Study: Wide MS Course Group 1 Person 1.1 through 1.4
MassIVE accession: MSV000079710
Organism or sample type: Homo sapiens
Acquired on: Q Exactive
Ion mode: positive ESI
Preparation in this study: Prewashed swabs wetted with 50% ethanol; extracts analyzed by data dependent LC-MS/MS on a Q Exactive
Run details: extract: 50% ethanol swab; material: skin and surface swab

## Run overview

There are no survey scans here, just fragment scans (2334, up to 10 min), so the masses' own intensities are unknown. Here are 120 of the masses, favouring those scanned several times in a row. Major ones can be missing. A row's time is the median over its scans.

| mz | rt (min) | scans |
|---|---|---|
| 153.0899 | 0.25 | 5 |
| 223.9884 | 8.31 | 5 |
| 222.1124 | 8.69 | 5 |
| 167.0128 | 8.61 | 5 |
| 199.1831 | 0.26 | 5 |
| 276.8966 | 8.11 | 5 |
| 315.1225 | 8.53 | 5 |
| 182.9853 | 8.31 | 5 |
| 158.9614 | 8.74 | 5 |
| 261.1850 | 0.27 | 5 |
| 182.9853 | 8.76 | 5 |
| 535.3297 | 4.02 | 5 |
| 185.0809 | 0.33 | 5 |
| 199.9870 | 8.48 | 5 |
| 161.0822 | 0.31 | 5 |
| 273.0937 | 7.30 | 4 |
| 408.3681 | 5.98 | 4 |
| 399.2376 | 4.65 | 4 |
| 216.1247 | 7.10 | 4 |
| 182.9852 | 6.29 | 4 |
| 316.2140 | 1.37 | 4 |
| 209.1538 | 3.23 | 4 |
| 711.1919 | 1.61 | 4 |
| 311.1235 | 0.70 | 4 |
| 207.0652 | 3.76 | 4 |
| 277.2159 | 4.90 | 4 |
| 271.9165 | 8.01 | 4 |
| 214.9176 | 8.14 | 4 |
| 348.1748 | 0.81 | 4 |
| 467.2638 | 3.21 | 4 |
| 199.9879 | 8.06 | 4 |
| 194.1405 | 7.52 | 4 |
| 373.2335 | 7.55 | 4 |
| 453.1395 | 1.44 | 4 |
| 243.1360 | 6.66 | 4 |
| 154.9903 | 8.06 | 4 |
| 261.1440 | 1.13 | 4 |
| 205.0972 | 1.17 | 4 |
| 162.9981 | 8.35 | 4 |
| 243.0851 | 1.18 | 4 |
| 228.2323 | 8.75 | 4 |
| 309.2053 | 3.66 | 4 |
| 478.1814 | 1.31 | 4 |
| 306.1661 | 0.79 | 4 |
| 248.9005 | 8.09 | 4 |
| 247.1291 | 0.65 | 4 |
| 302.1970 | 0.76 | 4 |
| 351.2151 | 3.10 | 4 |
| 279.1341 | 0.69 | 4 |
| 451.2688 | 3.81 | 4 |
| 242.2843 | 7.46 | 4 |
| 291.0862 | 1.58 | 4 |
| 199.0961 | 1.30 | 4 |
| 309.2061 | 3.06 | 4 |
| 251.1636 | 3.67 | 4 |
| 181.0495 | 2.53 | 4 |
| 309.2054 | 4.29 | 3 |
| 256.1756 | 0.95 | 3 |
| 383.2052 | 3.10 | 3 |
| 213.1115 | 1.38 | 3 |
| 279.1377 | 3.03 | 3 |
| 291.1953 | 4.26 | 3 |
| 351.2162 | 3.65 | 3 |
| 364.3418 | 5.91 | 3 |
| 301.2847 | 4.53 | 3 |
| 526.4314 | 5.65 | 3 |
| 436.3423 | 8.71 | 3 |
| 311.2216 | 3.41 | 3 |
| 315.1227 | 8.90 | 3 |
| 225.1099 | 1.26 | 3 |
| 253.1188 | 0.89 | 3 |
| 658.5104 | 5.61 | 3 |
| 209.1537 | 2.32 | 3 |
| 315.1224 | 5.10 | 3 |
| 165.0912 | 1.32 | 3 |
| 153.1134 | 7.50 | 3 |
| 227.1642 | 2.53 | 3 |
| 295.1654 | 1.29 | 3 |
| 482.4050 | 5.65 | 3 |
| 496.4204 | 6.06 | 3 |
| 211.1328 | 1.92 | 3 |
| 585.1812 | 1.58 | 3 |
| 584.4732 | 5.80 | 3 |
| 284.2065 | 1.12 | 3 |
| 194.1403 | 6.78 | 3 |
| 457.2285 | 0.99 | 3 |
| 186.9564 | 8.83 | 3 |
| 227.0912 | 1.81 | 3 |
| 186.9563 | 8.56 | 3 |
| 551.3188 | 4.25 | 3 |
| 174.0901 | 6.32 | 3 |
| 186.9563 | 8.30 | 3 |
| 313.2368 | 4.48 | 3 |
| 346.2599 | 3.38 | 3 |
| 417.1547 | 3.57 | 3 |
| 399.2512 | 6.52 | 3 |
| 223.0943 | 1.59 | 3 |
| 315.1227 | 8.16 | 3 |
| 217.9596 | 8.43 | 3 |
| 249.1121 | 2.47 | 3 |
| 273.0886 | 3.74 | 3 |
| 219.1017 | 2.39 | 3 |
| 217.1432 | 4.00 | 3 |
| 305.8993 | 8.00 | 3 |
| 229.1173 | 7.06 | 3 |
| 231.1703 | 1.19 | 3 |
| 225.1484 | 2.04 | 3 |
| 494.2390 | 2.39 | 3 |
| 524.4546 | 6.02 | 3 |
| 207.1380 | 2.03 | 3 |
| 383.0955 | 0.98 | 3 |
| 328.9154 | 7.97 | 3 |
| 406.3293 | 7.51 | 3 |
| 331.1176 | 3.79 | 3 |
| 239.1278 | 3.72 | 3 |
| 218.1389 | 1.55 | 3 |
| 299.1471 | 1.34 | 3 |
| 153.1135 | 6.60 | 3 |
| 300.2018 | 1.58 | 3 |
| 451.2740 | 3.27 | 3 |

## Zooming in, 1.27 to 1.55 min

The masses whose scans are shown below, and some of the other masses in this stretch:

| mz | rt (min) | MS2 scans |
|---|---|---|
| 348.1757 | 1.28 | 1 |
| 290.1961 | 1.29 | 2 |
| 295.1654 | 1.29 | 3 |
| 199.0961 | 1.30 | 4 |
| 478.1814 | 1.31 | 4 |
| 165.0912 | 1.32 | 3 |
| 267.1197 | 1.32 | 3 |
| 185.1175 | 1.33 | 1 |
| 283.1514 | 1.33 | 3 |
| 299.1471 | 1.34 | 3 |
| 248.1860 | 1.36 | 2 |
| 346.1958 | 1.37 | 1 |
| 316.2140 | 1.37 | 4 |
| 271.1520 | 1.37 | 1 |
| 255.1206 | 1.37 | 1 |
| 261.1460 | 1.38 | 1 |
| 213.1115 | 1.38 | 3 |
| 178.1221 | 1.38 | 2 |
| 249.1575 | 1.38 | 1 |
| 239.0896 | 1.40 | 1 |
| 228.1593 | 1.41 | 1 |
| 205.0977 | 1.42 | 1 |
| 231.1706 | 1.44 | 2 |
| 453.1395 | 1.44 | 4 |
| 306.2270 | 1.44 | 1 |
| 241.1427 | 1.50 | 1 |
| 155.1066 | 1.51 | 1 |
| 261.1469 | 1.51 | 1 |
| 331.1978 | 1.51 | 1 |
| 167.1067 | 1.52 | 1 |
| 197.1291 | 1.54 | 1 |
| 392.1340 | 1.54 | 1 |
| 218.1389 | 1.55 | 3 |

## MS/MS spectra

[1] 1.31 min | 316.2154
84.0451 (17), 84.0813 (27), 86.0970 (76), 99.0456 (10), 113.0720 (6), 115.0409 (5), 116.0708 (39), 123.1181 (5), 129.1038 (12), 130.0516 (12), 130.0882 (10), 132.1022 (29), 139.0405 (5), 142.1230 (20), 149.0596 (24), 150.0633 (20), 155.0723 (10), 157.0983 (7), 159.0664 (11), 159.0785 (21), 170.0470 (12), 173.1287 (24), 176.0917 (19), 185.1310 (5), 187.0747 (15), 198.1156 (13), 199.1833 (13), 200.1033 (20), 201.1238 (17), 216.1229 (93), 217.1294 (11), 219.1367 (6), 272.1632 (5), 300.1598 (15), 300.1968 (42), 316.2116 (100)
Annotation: Fragments with one fitting formula: 142.1230 C8H16NO+, 116.0708 C5H10NO2+, 86.0970 C5H12N+, 84.0813 C5H10N+, 84.0451 C4H6NO+.

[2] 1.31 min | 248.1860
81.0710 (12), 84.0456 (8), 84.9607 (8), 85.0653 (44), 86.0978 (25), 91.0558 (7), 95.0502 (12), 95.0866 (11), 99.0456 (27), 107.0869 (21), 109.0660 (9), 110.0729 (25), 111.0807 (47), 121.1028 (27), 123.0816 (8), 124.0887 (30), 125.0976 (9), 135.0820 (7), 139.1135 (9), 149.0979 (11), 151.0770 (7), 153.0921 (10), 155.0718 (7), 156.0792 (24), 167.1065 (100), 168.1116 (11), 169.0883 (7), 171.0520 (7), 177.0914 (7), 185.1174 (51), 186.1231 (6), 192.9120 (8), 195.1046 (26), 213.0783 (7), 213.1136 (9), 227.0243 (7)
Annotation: Likely formula C12H22O4 ([M+NH4]+, ion C12H26NO4+).
Fragment ions: 85.0653 C5H9O+ | 111.0807 C7H11O+ | 167.1065 C10H15O2+ | 185.1174 C10H17O3+

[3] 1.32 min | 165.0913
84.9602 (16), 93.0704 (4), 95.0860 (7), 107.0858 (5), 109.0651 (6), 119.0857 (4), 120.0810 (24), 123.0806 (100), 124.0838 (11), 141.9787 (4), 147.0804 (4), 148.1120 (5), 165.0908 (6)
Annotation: Mass differences fit C2H2O to 123.0806. Formula candidates: C10H13O2+, score 0.84. If C10H13O2+: peaks explained: 123.0806 C8H11O+, 109.0651 C7H9O+, 107.0858 C8H11+, 95.0860 C7H11+.

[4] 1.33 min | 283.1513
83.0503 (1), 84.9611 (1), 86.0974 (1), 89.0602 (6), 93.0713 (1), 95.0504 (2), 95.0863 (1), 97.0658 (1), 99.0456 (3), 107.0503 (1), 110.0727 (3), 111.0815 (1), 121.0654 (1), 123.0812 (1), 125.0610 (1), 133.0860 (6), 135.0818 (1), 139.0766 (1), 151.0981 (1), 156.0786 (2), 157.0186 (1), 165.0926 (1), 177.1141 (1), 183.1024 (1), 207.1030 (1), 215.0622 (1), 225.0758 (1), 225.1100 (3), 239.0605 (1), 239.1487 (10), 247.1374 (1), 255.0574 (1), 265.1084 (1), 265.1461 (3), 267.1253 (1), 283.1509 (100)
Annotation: Best ion formula, uncertain: C13H24NaO5+. A better scan would help confirm this.
Fragment ions: 89.0602 C4H9O2+ | 95.0863 C7H11+ | 97.0658 C6H9O+ | 111.0815 C7H11O+ | 121.0654 C8H9O+ | 123.0812 C8H11O+ | 133.0860 C6H13O3+ | 183.1024 C10H15O3+ | 225.1100 C10H18NaO4+ | 283.1509 C13H24NaO5+ (precursor)

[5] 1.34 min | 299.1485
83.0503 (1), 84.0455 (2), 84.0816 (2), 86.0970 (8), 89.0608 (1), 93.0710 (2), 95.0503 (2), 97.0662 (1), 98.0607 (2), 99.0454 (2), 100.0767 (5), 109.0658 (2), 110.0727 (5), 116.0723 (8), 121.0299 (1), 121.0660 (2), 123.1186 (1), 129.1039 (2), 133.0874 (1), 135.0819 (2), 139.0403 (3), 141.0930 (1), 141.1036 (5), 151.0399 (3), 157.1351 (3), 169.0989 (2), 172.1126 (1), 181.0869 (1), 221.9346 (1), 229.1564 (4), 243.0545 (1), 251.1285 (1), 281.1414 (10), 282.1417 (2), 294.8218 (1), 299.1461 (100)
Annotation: Fragments with one fitting formula: 172.1126 C12H14N+, 98.0607 C5H8NO+, 86.0970 C5H12N+, 84.0816 C5H10N+.

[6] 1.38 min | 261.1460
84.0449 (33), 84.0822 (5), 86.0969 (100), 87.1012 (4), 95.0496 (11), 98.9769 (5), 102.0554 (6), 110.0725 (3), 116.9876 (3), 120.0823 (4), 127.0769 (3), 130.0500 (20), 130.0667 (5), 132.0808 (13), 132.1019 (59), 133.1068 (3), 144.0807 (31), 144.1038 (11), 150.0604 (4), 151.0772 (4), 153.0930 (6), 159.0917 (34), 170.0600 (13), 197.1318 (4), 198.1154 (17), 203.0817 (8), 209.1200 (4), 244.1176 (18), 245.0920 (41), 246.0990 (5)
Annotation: [M+H]+ of C11H20N2O5; a weak lead is gamma-Glutamylleucine, CC(C)CC(NC(=O)CCC(N)C(=O)O)C(=O)O or something close to it.
Fragment ions: 84.0449 C4H6NO+ | 86.0969 C5H12N+ | 95.0496 C6H7O+ | 102.0554 C4H8NO2+ | 130.0500 C5H8NO3+ | 132.0808 C9H10N+ | 132.1019 C6H14NO2+ | 144.0807 C10H10N+ | 159.0917 C10H11N2+ | 244.1176 C11H18NO5+

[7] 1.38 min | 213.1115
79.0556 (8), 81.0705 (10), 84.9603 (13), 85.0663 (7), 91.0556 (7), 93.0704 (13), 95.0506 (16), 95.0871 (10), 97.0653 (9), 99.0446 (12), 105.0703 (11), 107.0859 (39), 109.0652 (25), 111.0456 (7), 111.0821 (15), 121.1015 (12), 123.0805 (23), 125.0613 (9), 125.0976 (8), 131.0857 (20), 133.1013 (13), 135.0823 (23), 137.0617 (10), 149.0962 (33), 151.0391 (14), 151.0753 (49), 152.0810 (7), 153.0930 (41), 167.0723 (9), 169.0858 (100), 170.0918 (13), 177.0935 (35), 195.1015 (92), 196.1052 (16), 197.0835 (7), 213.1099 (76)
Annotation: Mass differences fit H2O to 195.1015, CH2O2 + H2O to 149.0962, C5H8O4 to 81.0705. Formula candidates: C11H17O4+, score 0.87. If right, neutral C11H16O4, [M+H]+. If C11H17O4+: assigned product ions: 195.1015 C11H15O3+, 169.0858 C9H13O3+, 151.0753 C9H11O2+, 151.0391 C8H7O3+, 149.0962 C10H13O+, 133.1013 C10H13+, 131.0857 C10H11+, 123.0805 C8H11O+, 121.1015 C9H13+, 109.0652 C7H9O+, 107.0859 C8H11+, 105.0703 C8H9+, 99.0446 C5H7O2+, 97.0653 C6H9O+, 93.0704 C7H9+, 81.0705 C6H9+.

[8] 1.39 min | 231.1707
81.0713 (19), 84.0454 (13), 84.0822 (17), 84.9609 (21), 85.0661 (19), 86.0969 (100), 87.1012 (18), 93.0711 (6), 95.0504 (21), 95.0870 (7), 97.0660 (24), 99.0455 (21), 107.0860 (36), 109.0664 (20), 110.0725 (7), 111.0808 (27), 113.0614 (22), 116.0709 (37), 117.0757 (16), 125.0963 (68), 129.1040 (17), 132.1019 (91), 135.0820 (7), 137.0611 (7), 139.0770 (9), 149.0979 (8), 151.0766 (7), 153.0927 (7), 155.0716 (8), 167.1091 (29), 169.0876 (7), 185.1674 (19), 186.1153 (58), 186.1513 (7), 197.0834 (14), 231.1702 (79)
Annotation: Likely formula C11H22N2O3 ([M+H]+, ion C11H23N2O3+).

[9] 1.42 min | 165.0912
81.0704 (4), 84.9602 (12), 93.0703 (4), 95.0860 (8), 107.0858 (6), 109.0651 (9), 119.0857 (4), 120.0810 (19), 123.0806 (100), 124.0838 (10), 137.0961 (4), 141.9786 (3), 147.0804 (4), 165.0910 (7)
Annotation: Mass differences fit C2H2O to 123.0806. Formula candidates: C10H13O2+, score 0.86. If C10H13O2+: assigned ions: 147.0804 C10H11O+, 137.0961 C9H13O+, 123.0806 C8H11O+, 109.0651 C7H9O+, 107.0858 C8H11+, 95.0860 C7H11+.

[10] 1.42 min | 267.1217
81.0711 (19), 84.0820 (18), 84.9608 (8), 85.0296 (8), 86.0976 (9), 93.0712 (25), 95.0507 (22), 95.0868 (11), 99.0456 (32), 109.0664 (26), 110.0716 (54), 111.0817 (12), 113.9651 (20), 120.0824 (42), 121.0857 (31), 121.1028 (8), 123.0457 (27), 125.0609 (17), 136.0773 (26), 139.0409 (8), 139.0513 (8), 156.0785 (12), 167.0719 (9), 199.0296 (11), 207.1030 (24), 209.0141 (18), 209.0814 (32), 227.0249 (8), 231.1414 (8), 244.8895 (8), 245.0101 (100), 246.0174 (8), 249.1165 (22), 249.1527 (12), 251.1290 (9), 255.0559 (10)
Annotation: Fragments with one fitting formula: 121.0857 C5H13O3+.

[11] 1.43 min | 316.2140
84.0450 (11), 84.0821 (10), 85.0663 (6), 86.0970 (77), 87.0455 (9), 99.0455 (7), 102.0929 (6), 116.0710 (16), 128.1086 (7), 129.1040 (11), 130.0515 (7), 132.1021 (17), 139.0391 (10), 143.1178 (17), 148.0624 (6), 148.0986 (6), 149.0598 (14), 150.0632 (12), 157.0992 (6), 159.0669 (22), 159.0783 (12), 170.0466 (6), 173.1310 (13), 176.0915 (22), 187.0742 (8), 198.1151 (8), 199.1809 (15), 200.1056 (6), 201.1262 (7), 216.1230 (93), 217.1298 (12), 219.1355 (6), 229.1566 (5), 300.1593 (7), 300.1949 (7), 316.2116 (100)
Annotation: Best ion formula, uncertain: C16H30NO5+.
Ranked candidates for C16H29NO5 [M+H]+: 0.42 COC(=O)CCC(=O)OCCN1C(C)(C)CC(O)CC1(C)C | 0.58 not listed
Fragment ions: 84.0450 C4H6NO+ | 86.0970 C5H12N+ | 116.0710 C5H10NO2+ | 132.1021 C6H14NO2+ | 139.0391 C7H7O3+ | 149.0598 C9H9O2+ | 159.0669 C10H9NO+• | 176.0915 C7H14NO4+ | 216.1230 C10H18NO4+ | 316.2116 C16H30NO5+ (precursor)

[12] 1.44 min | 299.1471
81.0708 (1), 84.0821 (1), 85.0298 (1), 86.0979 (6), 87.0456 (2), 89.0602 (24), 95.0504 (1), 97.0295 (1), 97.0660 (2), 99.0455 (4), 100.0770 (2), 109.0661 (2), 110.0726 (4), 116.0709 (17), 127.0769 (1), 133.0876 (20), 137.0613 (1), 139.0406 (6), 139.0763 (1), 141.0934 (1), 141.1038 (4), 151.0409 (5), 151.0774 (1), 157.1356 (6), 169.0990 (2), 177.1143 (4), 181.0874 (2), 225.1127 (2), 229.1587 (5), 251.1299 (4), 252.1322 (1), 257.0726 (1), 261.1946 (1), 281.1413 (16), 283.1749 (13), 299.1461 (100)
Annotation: Fragments with one fitting formula: 116.0709 C5H10NO2+, 89.0602 C4H9O2+.

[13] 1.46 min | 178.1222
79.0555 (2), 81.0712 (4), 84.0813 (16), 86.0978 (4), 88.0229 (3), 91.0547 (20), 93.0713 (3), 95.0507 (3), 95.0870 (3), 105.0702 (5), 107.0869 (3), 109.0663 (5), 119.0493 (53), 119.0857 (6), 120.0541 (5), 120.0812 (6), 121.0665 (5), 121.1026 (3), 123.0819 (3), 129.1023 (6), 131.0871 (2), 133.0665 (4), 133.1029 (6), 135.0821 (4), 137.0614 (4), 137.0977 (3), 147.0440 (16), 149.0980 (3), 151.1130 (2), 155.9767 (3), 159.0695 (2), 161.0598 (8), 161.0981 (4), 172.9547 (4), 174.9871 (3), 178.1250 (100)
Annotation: Mass differences fit C3H9N to 119.0493. Fragments with one fitting formula: 120.0812 C8H10N+, 119.0857 C9H11+, 105.0702 C8H9+, 91.0547 C7H7+, 84.0813 C5H10N+. Formula candidates: C11H16NO+, score 0.49.

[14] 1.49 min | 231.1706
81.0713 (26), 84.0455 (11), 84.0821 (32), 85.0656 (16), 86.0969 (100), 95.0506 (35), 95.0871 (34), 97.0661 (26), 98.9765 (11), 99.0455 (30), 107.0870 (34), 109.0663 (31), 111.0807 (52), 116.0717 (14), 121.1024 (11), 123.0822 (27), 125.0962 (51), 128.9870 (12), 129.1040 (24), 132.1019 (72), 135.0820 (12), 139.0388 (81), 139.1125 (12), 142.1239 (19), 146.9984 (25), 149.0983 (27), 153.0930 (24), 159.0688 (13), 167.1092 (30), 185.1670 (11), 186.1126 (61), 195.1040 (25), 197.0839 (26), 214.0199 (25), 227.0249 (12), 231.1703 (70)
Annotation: The ion is C11H23N2O3+. A better scan would help confirm this.

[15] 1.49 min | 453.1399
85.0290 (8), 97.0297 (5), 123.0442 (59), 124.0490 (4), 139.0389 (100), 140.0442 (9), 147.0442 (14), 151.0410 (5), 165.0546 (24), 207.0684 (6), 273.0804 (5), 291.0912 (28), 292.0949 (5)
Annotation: [M+H]+ of C21H24O11; a weak lead is Catechin 7-O-glucopyranoside, OCC1OC(Oc2cc(O)c3c(c2)OC(c2ccc(O)c(O)c2)C(O)C3)C(O)C(O)C1O or something close to it.
Fragment ions: 85.0290 C4H5O2+ | 123.0442 C7H7O2+ | 139.0389 C7H7O3+ | 147.0442 C9H7O2+ | 165.0546 C9H9O3+ | 273.0804 C8H17O10+

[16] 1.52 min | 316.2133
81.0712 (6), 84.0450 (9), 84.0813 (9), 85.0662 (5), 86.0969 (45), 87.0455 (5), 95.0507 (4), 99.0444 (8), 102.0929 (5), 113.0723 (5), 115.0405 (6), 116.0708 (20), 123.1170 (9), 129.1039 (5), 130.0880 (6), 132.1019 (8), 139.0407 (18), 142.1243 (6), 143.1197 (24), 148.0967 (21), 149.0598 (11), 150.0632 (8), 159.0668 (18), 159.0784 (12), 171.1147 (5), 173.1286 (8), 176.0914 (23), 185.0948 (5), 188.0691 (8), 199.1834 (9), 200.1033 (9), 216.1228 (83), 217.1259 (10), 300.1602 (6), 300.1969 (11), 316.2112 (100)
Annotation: Best ion formula, uncertain: C16H30NO5+.
Ranked candidates for C16H29NO5 [M+H]+: 0.42 COC(=O)CCC(=O)OCCN1C(C)(C)CC(O)CC1(C)C | 0.58 not listed
Fragment ions: 84.0450 C4H6NO+ | 84.0813 C5H10N+ | 86.0969 C5H12N+ | 99.0444 C5H7O2+ | 116.0708 C5H10NO2+ | 123.1170 C9H15+ | 132.1019 C6H14NO2+ | 148.0967 C6H14NO3+ | 149.0598 C9H9O2+ | 176.0914 C7H14NO4+ | 216.1228 C10H18NO4+ | 316.2112 C16H30NO5+ (precursor)

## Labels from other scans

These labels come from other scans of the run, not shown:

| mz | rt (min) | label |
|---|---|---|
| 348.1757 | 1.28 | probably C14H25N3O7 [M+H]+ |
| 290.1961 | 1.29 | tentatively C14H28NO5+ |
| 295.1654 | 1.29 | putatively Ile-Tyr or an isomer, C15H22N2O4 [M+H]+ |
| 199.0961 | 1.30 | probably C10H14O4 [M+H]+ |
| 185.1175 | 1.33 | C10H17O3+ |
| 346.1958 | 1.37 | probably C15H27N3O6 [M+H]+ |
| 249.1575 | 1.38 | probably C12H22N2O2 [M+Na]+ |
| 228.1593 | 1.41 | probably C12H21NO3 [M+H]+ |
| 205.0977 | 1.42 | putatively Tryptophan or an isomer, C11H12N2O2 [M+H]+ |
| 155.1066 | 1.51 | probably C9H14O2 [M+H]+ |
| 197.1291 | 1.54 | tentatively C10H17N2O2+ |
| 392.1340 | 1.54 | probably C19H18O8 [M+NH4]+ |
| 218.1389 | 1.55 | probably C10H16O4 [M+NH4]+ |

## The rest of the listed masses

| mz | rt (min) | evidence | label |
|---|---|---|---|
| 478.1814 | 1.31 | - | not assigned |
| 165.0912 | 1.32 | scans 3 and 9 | not assigned |
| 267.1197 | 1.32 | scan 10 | not assigned |
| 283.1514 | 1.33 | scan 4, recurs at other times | tentatively C13H24NaO5+ (perhaps background, or a peak's tail) |
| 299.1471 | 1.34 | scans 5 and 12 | not assigned |
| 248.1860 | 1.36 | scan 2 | probably C12H22O4 [M+NH4]+ |
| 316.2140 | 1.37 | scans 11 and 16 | tentatively C16H30NO5+ |
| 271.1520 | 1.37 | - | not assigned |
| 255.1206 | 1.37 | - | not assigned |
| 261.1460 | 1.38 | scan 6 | tentatively gamma-Glutamylleucine or an isomer, C11H20N2O5 [M+H]+ |
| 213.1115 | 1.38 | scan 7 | not assigned |
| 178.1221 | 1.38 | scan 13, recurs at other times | not assigned (perhaps background, or a peak's tail) |
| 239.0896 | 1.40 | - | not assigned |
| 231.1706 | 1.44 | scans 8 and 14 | probably C11H22N2O3 [M+H]+ |
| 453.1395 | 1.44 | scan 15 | tentatively Catechin 7-O-glucopyranoside or an isomer, C21H24O11 [M+H]+ |
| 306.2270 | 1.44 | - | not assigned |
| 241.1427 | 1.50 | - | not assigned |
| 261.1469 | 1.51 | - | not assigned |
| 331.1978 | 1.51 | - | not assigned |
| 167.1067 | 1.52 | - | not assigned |